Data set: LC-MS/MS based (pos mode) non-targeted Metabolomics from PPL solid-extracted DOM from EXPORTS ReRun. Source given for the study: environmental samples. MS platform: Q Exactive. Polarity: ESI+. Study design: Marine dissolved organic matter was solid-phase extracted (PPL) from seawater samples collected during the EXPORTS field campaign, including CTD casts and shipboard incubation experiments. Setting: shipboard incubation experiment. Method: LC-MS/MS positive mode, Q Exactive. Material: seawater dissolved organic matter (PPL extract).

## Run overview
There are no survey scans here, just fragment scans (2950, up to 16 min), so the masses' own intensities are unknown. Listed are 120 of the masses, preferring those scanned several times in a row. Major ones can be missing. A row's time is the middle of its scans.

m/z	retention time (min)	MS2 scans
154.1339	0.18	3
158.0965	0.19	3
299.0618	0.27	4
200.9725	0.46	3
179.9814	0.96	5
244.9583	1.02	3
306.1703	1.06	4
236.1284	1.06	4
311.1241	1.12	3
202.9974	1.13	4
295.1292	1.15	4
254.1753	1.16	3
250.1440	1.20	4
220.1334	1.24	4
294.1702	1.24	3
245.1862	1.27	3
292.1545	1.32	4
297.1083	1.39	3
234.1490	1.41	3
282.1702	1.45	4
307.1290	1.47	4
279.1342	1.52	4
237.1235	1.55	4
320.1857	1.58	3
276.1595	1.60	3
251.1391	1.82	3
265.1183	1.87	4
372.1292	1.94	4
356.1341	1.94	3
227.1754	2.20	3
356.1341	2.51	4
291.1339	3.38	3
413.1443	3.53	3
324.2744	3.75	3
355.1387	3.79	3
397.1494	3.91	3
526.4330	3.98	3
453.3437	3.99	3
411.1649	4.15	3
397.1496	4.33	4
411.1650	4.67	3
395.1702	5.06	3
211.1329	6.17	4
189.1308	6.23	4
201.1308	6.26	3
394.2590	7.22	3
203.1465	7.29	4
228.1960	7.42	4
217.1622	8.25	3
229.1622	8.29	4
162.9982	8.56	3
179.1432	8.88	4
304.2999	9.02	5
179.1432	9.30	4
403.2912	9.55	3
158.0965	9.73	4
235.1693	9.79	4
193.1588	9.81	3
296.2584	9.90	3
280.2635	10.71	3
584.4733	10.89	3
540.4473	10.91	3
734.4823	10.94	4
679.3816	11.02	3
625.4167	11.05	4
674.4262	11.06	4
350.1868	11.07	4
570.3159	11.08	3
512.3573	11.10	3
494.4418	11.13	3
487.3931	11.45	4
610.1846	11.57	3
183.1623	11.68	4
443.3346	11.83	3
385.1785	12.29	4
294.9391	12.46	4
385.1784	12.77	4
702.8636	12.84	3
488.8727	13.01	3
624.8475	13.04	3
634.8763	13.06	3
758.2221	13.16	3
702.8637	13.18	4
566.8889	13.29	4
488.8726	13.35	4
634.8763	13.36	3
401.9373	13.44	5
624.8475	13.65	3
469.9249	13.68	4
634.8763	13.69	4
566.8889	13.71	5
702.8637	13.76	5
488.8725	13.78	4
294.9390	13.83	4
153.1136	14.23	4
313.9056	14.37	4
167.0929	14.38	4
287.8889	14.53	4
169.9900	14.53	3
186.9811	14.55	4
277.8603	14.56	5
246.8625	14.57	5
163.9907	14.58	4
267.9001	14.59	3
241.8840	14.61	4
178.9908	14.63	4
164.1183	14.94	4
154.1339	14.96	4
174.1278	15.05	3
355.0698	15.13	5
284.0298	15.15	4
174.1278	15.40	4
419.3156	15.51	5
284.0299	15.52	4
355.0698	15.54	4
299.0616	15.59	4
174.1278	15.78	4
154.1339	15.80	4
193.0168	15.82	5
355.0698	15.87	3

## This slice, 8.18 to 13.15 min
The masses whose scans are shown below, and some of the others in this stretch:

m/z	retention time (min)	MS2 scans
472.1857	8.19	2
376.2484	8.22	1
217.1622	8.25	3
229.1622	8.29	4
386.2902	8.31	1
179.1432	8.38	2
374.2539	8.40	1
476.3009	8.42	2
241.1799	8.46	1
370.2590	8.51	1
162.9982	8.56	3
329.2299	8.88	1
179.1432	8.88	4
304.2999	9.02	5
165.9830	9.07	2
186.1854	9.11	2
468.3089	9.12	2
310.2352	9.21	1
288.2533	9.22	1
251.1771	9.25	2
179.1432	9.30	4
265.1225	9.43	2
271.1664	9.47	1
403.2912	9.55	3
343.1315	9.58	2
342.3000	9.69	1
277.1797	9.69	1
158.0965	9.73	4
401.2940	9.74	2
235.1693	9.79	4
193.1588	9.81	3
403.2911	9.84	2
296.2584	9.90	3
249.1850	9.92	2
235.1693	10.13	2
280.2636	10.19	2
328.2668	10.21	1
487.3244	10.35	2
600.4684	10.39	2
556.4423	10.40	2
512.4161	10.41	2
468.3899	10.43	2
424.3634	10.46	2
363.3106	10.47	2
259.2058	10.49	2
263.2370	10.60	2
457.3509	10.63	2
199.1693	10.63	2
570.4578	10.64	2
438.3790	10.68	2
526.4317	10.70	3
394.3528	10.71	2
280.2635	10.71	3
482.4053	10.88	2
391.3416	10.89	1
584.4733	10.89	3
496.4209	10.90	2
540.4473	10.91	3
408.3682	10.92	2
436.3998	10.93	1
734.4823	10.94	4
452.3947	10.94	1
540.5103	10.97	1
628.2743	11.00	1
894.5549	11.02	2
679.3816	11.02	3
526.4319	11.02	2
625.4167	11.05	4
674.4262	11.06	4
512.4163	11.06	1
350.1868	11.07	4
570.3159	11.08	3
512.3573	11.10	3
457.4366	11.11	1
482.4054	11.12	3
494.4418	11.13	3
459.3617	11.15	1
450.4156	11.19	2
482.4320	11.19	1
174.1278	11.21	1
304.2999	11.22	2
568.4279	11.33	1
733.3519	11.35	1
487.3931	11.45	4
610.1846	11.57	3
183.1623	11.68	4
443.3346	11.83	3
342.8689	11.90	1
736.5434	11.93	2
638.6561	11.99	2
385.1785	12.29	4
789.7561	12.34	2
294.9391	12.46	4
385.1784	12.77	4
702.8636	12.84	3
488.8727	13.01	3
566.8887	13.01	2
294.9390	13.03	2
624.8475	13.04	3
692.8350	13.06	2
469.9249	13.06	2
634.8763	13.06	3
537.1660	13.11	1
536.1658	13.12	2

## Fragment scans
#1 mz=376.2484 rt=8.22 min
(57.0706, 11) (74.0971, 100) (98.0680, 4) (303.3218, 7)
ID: Ion formula C22H34NO4+; adduct and structure open. (p = 0.97).
Peak assignments:
- 57.0706 C4H9+
- 74.0971 C4H12N+

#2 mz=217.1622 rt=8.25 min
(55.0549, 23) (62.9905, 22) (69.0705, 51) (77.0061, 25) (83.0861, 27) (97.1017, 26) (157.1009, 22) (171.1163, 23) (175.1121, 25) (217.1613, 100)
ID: Best ion formula, uncertain: C12H25OS+. (p = 0.82).
Peak assignments:
- 55.0549 C4H7+
- 62.9905 CH3OS+
- 69.0705 C5H9+
- 77.0061 C2H5OS+
- 83.0861 C6H11+
- 97.1017 C7H13+
- 217.1613 C12H25OS+ precursor

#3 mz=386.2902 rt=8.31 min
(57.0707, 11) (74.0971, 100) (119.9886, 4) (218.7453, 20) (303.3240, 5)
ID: Ion formula C21H40NO5+; adduct and structure open. (p = 0.97).
Peak assignments:
- 57.0707 C4H9+
- 74.0971 C4H12N+

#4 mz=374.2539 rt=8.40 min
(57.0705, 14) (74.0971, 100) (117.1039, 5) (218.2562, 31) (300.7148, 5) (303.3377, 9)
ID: Ion formula C19H36NO6+; adduct and structure open. (p = 0.97).
Peak assignments:
- 57.0705 C4H9+
- 74.0971 C4H12N+

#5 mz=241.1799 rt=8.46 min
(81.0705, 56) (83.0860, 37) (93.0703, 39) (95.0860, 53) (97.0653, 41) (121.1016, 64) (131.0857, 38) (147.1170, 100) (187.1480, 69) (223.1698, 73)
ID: Level 3: related to the [M+H]+ ion of ilicic acid, C=C(C(=O)O)C1CCC2(C)CCCC(C)(O)C2C1, with -C (-12.0000 Da). That gives C14H24O3 ([M+H]+). Treat the relationship as a lead only.
Peak assignments:
- 81.0705 C6H9+
- 83.0860 C6H11+
- 93.0703 C7H9+
- 95.0860 C7H11+
- 97.0653 C6H9O+
- 121.1016 C9H13+
- 131.0857 C10H11+
- 147.1170 C11H15+
- 187.1480 C14H19+ loss of 3 H2O
- 223.1698 C14H23O2+ loss of H2O

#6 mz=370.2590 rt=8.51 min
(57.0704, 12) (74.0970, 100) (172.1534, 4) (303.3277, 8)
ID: Ion formula C20H36NO5+; adduct and structure open. (p = 0.98).
Peak assignments:
- 57.0704 C4H9+
- 74.0970 C4H12N+

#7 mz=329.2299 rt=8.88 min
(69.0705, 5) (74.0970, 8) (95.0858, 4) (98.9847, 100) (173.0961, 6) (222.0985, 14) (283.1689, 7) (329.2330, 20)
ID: Ion formula C16H34NaO5+; adduct and structure open. This ion alone may not settle the call.

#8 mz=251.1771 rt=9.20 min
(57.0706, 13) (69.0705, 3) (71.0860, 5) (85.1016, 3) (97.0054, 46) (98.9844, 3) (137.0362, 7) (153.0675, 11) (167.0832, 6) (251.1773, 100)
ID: Best ion formula, uncertain: C12H28O3P+. (p = 0.65). Class: Organic phosphonic acids and derivatives.
Peak assignments:
- 57.0706 C4H9+
- 69.0705 C5H9+
- 71.0860 C5H11+
- 85.1016 C6H13+
- 97.0054 CH6O3P+
- 137.0362 C4H10O3P+
- 153.0675 C5H14O3P+ loss of C7H14
- 167.0832 C6H16O3P+ loss of C6H12
- 251.1773 C12H28O3P+ precursor

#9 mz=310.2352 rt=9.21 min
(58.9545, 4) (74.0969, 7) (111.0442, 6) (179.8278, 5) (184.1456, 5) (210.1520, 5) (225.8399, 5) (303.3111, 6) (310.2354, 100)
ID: Ion formula C16H33NNaO3+; adduct and structure open. This ion alone may not settle the call.

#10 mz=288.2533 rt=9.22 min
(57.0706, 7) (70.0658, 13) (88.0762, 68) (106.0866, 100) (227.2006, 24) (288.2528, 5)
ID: [M+H]+, C16H33NO3, CCCCCCCCCCCC(=O)N(CCO)CCO, Lauryl diethanolamide [level 2] The spectrum does not place double bonds or branches. (Lipids and lipid-like molecules > Fatty Acyls).
Peak assignments:
- 57.0706 C4H9+
- 70.0658 C4H8N+
- 88.0762 C4H10NO+
- 106.0866 C4H12NO2+
- 227.2006 C14H27O2+ loss of C2H7NO
- 288.2528 C16H34NO3+ precursor

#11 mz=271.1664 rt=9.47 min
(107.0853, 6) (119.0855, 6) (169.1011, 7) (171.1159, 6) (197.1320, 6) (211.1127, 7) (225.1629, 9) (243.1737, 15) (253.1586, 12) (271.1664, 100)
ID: Best ion formula, uncertain: C16H24NaO2+. This ion alone may not settle the call.

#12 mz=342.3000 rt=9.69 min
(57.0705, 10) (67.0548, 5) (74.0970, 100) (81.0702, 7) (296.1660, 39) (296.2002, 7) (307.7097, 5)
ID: Best ion formula, uncertain: C20H40NO3+. (p = 0.83).
Peak assignments:
- 57.0705 C4H9+
- 67.0548 C5H7+
- 74.0970 C4H12N+
- 81.0702 C6H9+

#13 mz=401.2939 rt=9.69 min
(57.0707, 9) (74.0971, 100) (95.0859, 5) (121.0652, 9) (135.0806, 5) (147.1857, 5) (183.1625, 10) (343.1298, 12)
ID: Low-mass fragments fit 135.0806 C9H11O+, 121.0652 C8H9O+, 95.0859 C7H11+, 74.0971 C4H12N+.

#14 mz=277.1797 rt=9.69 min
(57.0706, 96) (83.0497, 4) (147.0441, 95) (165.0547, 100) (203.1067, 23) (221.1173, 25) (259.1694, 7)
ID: [M+H]+ of C17H24O3, probably 3,5-Di-tert-butyl-4-hydroxycinnamic acid, (E)-, CC(C)(C)c1cc(C=CC(=O)O)cc(C(C)(C)C)c1O. (p = 0.71). Class: Cinnamic acids and derivatives.
Chance of each structure for C17H24O3 [M+H]+:
- 3,5-Di-tert-butyl-4-hydroxycinnamic acid, (E)-, CC(C)(C)c1cc(C=CC(=O)O)cc(C(C)(C)C)c1O 0.71
- 6,8-ditert-butyl-2-hydroxy-2,3-dihydrochromen-4-one, CC(C)(C)c1cc2c(c(C(C)(C)C)c1)OC(O)CC2=O 0.04
- none of these 0.25
Peak assignments:
- 57.0706 C4H9+ from *C(C)(C)C
- 83.0497 C5H7O+
- 147.0441 C9H7O2+ coumaroyl acylium
- 165.0547 C9H9O3+
- 203.1067 C13H15O2+ loss of C4H10O
- 221.1173 C13H17O3+ from *c1cc(C=CC(=O)O)cc(C(C)(C)C)c1O
- 259.1694 C17H23O2+ loss of H2O

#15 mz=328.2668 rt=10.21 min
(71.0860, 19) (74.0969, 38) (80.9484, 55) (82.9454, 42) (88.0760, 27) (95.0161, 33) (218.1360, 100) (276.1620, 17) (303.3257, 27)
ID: Low-mass fragments fit 88.0760 C4H10NO+, 74.0969 C4H12N+, 71.0860 C5H11+.

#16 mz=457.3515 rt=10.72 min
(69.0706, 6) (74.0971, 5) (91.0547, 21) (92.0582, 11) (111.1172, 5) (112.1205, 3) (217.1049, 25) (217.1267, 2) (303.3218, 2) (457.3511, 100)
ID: Best ion formula, uncertain: C24H50NaO6+. A better scan would help confirm this. (p = 0.66).
Peak assignments:
- 69.0706 C5H9+
- 91.0547 C7H7+
- 111.1172 C8H15+
- 217.1049 C8H18NaO5+
- 457.3511 C24H50NaO6+ precursor

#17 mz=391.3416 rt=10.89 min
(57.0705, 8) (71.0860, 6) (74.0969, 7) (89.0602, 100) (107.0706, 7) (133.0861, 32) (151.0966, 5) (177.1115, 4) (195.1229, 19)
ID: [M+H]+ of C22H46O5; probably 2-[2-[2-(2-tetradecoxyethoxy)ethoxy]ethoxy]ethanol, CCCCCCCCCCCCCCOCCOCCOCCOCCO or a near isomer. (p = 0.71). Class: Organooxygen compounds.
Peak assignments:
- 57.0705 C4H9+
- 71.0860 C5H11+
- 107.0706 C4H11O3+
- 151.0966 C6H15O4+
- 195.1229 C8H19O5+

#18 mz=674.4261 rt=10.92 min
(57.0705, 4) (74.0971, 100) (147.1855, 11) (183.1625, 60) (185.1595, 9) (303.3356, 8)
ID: Low-mass fragments fit 74.0971 C4H12N+. Formula candidates: C38H60NO9+ 0.22.

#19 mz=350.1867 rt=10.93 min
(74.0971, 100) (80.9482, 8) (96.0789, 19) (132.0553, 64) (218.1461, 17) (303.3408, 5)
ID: Mass differences fit C5H8O4 to 218.1461. Low-mass fragments fit 74.0971 C4H12N+.

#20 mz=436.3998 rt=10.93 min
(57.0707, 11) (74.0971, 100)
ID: Best ion formula, uncertain: C24H54NO5+. (p = 0.87). Class: Organooxygen compounds.
Peak assignments:
- 57.0707 C4H9+

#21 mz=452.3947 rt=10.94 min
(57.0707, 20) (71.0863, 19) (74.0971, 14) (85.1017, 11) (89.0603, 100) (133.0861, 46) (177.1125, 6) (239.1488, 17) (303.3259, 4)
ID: [M+NH4]+ of C24H50O6; probably CCCCCCCCCCCCCCOCCOCCOCCOCCOCCO or a near isomer. (p = 0.72). Class: Organooxygen compounds.
Peak assignments:
- 57.0707 C4H9+
- 71.0863 C5H11+
- 85.1017 C6H13+
- 239.1488 C10H23O6+

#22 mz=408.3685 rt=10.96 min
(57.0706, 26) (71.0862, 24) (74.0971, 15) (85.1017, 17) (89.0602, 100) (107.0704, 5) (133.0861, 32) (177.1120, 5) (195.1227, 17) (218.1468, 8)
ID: Comes out with scan 17, and together they fit one molecule, C22H46O5, as [M+H]+ there and [M+NH4]+ here. [M+NH4]+ of C22H46O5; a weak lead is 2-[2-[2-(2-tetradecoxyethoxy)ethoxy]ethoxy]ethanol, CCCCCCCCCCCCCCOCCOCCOCCOCCO or something close to it. (p = 0.62). Class: Organooxygen compounds.
Peak assignments:
- 57.0706 C4H9+
- 71.0862 C5H11+
- 85.1017 C6H13+
- 107.0704 C4H11O3+
- 195.1227 C8H19O5+

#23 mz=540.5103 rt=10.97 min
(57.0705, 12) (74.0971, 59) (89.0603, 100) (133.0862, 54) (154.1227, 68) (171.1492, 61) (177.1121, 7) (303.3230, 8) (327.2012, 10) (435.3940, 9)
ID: Low-mass fragments fit 171.1492 C9H19N2O+, 154.1227 C9H16NO+, 133.0862 C6H13O3+, 89.0603 C4H9O2+. Often a marker: 133.0862 (polyethylene glycol unit), 89.0603 (polyethylene glycol unit); isomers are possible.

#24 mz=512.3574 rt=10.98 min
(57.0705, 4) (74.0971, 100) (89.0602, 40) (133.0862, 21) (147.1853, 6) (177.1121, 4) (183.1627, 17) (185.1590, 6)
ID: Low-mass fragments fit 133.0862 C6H13O3+, 89.0602 C4H9O2+, 74.0971 C4H12N+. Often a marker: 133.0862 (polyethylene glycol unit), 89.0602 (polyethylene glycol unit); isomers are possible. Formula candidates: C28H50NO7+ 0.19.

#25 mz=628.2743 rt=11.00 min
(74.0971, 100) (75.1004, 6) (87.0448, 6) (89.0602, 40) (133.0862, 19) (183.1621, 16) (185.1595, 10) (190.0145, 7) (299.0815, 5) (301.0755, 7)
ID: Low-mass fragments fit 133.0862 C6H13O3+, 89.0602 C4H9O2+, 74.0971 C4H12N+. Often a marker: 133.0862 (polyethylene glycol unit), 89.0602 (polyethylene glycol unit); isomers are possible.

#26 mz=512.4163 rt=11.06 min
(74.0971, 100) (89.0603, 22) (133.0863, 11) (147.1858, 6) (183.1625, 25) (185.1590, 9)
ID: Best ion formula, uncertain: C26H58NO8+. (p = 0.89). Class: Organooxygen compounds.
Peak assignments:
- 89.0603 C4H9O2+
- 133.0863 C6H13O3+

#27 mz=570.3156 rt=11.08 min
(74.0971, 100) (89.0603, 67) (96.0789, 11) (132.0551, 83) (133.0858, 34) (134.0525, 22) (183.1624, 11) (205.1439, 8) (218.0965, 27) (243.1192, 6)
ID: Low-mass fragments fit 133.0858 C6H13O3+, 89.0603 C4H9O2+, 74.0971 C4H12N+. Often a marker: 133.0858 (polyethylene glycol unit), 89.0603 (polyethylene glycol unit); isomers are possible.

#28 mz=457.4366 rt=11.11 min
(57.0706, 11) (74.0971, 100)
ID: Formula candidates: C27H57N2O3+ 0.56. The first would be C27H56N2O3 as [M+H]+. Assuming C27H57N2O3+: fragments: 74.0971 C4H12N+, 57.0706 C4H9+.

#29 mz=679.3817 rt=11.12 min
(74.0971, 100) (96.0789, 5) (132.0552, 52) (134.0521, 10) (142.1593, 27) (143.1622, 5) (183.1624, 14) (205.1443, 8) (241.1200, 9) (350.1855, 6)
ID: Low-mass fragments fit 142.1593 C9H20N+, 74.0971 C4H12N+.

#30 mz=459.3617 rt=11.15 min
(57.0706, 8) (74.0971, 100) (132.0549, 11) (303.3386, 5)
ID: Low-mass fragments fit 74.0971 C4H12N+. Formula candidates: C25H51N2O3S+ 0.12.

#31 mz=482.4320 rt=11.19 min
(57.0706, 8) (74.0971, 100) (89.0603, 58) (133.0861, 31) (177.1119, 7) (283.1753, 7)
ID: Low-mass fragments fit 133.0861 C6H13O3+, 89.0603 C4H9O2+, 74.0971 C4H12N+. Often a marker: 133.0861 (polyethylene glycol unit), 89.0603 (polyethylene glycol unit); isomers are possible.

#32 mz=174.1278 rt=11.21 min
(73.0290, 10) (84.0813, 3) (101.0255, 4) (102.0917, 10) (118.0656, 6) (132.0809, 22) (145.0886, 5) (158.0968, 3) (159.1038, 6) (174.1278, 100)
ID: Tentatively 2,2,4-Trimethyl-1,2-dihydroquinoline, CC1=CC(C)(C)Nc2ccccc21 (C12H15N, [M+H]+). A better scan would help confirm this. (p = 0.61).
Chance of each structure for C12H15N [M+H]+:
- 2,2,4-Trimethyl-1,2-dihydroquinoline, CC1=CC(C)(C)Nc2ccccc21 0.61
- none of these 0.39
Peak assignments:
- 84.0813 C5H10N+ loss of C7H6
- 118.0656 C8H8N+ loss of C4H8
- 132.0809 C9H10N+ loss of C3H6
- 145.0886 C10H11N+•
- 158.0968 C11H12N+ loss of CH4
- 159.1038 C11H13N+•
- 174.1278 C12H16N+ precursor

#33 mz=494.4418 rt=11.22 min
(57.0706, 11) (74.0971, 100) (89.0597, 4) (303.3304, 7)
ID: Best ion formula, uncertain: C27H60NO6+. This spectrum alone may not be enough to confirm it. (p = 0.60).
Peak assignments:
- 57.0706 C4H9+

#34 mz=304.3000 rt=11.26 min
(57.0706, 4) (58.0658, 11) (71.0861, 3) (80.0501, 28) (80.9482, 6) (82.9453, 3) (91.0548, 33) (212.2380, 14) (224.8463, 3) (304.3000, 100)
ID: [M]+ of C21H38N; probably Benzododecinium, CCCCCCCCCCCC[N+](C)(C)Cc1ccccc1 or a near isomer. (p = 0.70).
Peak assignments:
- 57.0706 C4H9+
- 58.0658 C3H8N+
- 71.0861 C5H11+
- 80.0501 C5H6N+
- 91.0548 C7H7+
- 212.2380 C14H30N+ loss of C7H8
- 304.3000 C21H38N+ precursor

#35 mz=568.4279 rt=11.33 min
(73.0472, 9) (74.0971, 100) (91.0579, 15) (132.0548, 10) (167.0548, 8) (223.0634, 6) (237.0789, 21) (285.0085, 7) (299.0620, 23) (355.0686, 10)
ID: Low-mass fragments fit 74.0971 C4H12N+.

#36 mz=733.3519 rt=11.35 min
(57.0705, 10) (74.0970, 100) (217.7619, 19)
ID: Low-mass fragments fit 74.0970 C4H12N+, 57.0705 C4H9+.

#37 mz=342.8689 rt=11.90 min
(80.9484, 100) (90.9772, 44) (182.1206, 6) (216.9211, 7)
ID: Reads as inorganic or metal-containing ion. (p = 0.80)

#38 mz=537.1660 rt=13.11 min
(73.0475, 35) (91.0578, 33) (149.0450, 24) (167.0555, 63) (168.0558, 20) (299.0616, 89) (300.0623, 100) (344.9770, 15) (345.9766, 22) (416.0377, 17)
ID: Reads as siloxane background ion. (p = 0.95)

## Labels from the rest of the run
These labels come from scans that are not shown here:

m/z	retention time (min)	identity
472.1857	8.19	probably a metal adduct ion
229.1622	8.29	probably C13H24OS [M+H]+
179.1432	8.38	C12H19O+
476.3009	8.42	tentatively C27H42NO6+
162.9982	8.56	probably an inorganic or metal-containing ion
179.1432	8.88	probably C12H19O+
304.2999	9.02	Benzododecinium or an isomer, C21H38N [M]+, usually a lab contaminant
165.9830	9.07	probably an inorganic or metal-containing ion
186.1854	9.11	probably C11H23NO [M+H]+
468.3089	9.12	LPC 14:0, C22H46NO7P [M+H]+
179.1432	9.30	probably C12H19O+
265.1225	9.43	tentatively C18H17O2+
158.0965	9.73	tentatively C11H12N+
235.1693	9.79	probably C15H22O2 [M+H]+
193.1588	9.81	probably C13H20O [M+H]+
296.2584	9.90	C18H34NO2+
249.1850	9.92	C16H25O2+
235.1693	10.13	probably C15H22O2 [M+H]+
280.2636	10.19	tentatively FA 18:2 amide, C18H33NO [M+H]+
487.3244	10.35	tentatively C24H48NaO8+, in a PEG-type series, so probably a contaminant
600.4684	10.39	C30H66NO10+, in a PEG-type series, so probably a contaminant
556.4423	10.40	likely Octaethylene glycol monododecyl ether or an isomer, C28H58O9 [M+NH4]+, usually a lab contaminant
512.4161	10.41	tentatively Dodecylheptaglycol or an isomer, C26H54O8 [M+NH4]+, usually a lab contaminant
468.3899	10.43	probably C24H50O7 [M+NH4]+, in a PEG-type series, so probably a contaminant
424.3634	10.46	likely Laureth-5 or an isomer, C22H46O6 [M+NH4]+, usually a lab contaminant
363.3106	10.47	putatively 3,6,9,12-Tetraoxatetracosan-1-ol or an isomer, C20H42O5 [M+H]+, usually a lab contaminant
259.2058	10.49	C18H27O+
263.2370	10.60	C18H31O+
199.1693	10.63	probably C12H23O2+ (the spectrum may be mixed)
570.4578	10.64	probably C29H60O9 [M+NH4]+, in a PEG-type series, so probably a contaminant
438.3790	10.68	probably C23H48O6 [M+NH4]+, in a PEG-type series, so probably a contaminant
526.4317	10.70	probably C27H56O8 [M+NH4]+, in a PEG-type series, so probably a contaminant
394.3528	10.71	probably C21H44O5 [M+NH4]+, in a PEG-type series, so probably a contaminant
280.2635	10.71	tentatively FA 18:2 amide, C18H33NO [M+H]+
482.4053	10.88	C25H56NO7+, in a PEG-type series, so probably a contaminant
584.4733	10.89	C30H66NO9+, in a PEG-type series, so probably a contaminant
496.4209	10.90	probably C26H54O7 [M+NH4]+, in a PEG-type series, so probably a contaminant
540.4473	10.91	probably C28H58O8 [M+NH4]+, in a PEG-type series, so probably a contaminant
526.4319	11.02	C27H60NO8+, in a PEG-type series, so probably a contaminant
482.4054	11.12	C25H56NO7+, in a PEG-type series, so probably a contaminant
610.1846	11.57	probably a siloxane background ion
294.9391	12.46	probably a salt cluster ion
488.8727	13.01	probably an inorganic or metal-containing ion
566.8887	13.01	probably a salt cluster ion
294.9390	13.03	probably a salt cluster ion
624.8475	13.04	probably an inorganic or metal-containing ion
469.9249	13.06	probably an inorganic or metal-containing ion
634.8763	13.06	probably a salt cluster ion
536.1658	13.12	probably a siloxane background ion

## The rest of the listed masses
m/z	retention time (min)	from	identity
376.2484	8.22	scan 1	C22H34NO4+
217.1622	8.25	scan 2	tentatively C12H25OS+
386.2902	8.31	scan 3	C21H40NO5+
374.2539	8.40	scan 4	C19H36NO6+
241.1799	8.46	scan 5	probably C14H24O3 [M+H]+
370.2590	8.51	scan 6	C20H36NO5+
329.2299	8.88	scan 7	probably C16H34NaO5+
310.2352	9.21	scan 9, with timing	probably [M+Na]+ of the molecule that gives 288.2533 (putatively Lauryl diethanolamide or an isomer), usually a lab contaminant
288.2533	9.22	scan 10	putatively Lauryl diethanolamide or an isomer, C16H33NO3 [M+H]+, usually a lab contaminant
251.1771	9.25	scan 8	tentatively C12H28O3P+
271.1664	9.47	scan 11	tentatively C16H24NaO2+
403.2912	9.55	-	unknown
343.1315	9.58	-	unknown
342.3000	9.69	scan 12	tentatively C20H40NO3+
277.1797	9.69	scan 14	likely 3,5-Di-tert-butyl-4-hydroxycinnamic acid, (E)-, C17H24O3 [M+H]+, usually a lab contaminant
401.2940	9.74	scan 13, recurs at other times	unknown (perhaps background, or a peak's tail)
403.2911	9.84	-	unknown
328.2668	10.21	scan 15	unknown
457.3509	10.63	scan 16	tentatively C24H50NaO6+
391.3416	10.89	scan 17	likely 2-[2-[2-(2-tetradecoxyethoxy)ethoxy]ethoxy]ethanol or an isomer, C22H46O5 [M+H]+, usually a lab contaminant
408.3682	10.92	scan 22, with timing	probably [M+NH4]+ of the molecule that gives 391.3416 (C22H46O5), usually a lab contaminant
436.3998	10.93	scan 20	tentatively C24H54NO5+
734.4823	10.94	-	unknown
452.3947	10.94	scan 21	likely CCCCCCCCCCCCCCOCCOCCOCCOCCOCCO or an isomer, C24H50O6 [M+NH4]+, usually a lab contaminant
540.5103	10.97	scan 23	unknown
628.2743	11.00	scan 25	unknown
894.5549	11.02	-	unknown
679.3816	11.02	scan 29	unknown
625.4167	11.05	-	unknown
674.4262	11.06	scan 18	unknown
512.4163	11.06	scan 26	tentatively C26H58NO8+
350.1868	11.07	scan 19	unknown
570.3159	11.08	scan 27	unknown
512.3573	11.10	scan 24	unknown
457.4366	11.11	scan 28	unknown
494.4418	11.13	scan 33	tentatively C27H60NO6+
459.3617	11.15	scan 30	unknown
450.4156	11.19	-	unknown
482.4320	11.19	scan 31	unknown
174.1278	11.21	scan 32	tentatively 2,2,4-Trimethyl-1,2-dihydroquinoline, C12H15N [M+H]+, usually a lab contaminant
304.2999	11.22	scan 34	likely Benzododecinium or an isomer, C21H38N [M]+, usually a lab contaminant
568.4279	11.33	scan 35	unknown
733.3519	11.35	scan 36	unknown
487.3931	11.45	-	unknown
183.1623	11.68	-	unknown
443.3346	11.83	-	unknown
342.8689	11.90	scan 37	probably an inorganic or metal-containing ion
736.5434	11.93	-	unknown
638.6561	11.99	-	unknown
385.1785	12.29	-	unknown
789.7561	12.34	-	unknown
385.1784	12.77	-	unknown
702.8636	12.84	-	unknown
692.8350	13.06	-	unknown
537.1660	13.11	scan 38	probably a siloxane background ion

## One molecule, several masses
- At 9.22 min, 2 masses probably come from one molecule, putatively Lauryl diethanolamide or an isomer (C16H33NO3), usually a lab contaminant: 288.2533 [M+H]+ and 310.2352 [M+Na]+.
- At 10.89 min, 2 masses probably come from one molecule, likely 2-[2-[2-(2-tetradecoxyethoxy)ethoxy]ethoxy]ethanol or an isomer (C22H46O5), usually a lab contaminant: 391.3416 [M+H]+ and 408.3682 [M+NH4]+.